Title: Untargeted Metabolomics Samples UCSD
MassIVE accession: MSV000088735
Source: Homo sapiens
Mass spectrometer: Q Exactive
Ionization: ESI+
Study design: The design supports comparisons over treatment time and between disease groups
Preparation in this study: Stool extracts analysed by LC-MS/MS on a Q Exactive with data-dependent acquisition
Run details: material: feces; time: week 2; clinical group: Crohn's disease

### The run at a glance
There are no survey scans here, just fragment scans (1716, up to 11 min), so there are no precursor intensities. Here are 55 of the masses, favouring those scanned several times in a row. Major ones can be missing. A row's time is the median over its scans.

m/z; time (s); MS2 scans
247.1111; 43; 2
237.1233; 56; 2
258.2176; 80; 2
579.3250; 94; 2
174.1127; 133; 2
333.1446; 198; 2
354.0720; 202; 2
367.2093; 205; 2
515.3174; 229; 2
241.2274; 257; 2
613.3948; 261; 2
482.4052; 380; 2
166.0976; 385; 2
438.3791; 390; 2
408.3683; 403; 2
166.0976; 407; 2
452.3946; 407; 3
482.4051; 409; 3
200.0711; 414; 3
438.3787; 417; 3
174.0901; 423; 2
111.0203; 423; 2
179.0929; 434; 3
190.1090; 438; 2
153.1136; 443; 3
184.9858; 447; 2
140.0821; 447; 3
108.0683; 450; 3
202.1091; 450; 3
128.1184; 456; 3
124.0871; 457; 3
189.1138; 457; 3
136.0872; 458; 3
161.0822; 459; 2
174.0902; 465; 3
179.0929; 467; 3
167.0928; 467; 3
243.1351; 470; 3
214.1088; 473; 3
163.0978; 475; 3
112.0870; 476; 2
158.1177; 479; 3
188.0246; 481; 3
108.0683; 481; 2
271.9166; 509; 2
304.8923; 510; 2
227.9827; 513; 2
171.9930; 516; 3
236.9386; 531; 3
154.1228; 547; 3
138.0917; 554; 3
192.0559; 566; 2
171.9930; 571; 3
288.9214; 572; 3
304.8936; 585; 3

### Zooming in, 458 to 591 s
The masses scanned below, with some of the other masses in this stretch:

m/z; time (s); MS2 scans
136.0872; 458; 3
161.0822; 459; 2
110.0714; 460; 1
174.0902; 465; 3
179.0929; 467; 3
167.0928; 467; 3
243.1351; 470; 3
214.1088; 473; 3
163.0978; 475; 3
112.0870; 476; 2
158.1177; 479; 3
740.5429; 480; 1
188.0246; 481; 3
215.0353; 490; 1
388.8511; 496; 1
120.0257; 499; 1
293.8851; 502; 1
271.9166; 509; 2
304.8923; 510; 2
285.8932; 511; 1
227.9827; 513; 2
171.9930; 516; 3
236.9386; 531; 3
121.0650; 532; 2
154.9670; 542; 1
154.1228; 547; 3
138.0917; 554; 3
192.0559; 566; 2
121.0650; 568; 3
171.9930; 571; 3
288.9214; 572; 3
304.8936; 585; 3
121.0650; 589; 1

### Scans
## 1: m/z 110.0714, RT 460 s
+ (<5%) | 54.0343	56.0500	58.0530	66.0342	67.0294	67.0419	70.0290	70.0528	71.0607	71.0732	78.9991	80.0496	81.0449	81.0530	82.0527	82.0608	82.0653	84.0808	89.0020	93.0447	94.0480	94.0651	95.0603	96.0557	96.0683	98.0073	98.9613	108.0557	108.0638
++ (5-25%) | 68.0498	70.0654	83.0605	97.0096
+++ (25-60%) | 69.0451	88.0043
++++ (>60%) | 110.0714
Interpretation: The ion is C5H8N3+.
Annotated peaks:
- 56.0500 C3H6N+ loss of C2H2N2
- 67.0294 C3H3N2+ loss of C2H5N
- 68.0498 C4H6N+ loss of CH2N2
- 69.0451 C3H5N2+ loss of C2H3N
- 70.0654 C4H8N+ loss of CN2
- 81.0449 C4H5N2+ loss of CH3N
- 83.0605 C4H7N2+ loss of HCN
- 93.0447 C5H5N2+ loss of NH3
- 96.0557 C4H6N3+ loss of CH2
- 110.0714 C5H8N3+ (precursor)

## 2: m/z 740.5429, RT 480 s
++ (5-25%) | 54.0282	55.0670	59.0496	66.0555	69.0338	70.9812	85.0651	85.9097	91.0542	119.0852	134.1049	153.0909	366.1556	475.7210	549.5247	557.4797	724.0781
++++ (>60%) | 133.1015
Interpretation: Formula candidates: C38H79NO10P+, score 0.62. If right, neutral C38H78NO10P, [M+H]+. Under C38H79NO10P+: peaks explained: 557.4797 C33H65O6+, 549.5247 C36H69O3+, 153.0909 C9H13O2+, 133.1015 C10H13+, 119.0852 C9H11+, 91.0542 C7H7+, 85.0651 C5H9O+, 69.0338 C4H5O+, 59.0496 C3H7O+.

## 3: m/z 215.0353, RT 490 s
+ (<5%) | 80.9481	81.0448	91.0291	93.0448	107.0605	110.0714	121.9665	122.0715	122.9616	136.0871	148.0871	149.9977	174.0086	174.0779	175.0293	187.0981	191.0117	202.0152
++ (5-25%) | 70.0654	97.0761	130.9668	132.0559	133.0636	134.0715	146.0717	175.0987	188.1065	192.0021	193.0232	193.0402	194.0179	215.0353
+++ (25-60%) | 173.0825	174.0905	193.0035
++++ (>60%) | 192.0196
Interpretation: Likely iron adduct ion: FeC6H13N3O2+. A better scan would help confirm this.

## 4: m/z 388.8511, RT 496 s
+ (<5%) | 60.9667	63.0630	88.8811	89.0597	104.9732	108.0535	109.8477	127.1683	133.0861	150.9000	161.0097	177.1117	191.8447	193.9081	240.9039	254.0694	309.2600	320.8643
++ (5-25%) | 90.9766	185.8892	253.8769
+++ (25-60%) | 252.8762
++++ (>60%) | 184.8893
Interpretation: Reads as inorganic or metal-containing ion.

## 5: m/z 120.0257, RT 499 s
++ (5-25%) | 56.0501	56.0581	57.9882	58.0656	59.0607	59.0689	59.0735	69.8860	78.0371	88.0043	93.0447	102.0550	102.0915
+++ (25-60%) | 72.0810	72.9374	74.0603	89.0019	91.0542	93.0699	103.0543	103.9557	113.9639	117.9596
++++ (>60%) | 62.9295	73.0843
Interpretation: Unknown.

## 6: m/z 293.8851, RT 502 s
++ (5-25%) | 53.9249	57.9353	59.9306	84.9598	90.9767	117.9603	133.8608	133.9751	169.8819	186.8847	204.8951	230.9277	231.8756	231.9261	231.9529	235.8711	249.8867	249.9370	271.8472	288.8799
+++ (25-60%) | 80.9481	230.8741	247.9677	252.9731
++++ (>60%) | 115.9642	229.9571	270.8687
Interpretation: Reads as inorganic or metal-containing ion.

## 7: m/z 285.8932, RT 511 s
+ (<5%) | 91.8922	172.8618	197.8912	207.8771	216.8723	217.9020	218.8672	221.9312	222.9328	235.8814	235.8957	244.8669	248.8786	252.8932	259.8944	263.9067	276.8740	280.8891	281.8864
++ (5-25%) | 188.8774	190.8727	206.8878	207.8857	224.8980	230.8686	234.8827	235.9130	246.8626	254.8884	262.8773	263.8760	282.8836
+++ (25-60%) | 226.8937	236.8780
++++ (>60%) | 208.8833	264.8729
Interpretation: Reads as inorganic or metal-containing ion.

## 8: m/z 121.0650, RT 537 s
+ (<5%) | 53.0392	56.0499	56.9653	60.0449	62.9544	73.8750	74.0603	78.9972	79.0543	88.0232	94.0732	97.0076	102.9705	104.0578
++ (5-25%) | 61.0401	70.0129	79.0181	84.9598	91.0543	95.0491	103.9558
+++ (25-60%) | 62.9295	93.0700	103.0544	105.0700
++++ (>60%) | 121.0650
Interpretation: The ion is C8H9O+.

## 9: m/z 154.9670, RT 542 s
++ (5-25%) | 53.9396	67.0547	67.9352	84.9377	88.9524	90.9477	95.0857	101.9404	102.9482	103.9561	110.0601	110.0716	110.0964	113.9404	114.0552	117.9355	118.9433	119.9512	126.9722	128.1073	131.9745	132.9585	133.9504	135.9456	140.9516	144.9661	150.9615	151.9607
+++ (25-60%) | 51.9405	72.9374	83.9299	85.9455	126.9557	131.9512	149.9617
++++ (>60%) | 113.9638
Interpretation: Reads as inorganic or metal-containing ion.

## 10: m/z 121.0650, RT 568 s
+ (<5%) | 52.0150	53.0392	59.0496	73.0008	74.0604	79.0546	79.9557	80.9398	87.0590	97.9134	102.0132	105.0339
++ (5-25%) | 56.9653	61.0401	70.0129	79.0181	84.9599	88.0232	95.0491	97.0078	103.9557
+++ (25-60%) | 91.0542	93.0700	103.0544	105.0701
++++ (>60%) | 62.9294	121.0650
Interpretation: The ion is C8H9O+.

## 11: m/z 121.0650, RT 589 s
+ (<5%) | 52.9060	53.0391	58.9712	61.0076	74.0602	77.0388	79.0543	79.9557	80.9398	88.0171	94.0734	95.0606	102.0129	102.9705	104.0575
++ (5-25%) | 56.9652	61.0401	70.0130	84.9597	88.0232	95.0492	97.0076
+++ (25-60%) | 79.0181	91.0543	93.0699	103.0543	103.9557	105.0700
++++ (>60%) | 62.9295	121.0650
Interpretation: The ion is C8H9O+.

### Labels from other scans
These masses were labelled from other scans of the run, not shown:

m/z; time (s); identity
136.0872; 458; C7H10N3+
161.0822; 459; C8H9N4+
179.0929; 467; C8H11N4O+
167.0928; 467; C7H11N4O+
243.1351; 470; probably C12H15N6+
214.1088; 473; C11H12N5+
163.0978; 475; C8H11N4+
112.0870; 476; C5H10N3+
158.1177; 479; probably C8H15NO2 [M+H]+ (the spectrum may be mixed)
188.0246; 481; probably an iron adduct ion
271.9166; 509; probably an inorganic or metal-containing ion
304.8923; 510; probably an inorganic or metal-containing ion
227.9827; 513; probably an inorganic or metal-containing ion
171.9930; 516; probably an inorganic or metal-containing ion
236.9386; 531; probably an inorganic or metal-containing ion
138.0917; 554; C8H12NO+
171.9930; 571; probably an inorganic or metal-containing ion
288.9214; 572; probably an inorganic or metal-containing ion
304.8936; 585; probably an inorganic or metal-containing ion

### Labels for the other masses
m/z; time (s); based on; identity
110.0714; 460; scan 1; C5H8N3+
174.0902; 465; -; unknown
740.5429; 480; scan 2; unknown
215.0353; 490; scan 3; probably an iron adduct ion
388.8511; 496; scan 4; probably an inorganic or metal-containing ion
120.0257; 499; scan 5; unknown
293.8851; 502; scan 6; probably an inorganic or metal-containing ion
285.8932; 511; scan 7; probably an inorganic or metal-containing ion
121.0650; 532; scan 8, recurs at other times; probably C8H9O+ (perhaps background, or a peak's tail)
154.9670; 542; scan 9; probably an inorganic or metal-containing ion
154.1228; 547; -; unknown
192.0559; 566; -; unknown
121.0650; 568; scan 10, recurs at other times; probably C8H9O+ (perhaps background, or a peak's tail)
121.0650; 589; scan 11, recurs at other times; probably C8H9O+ (perhaps background, or a peak's tail)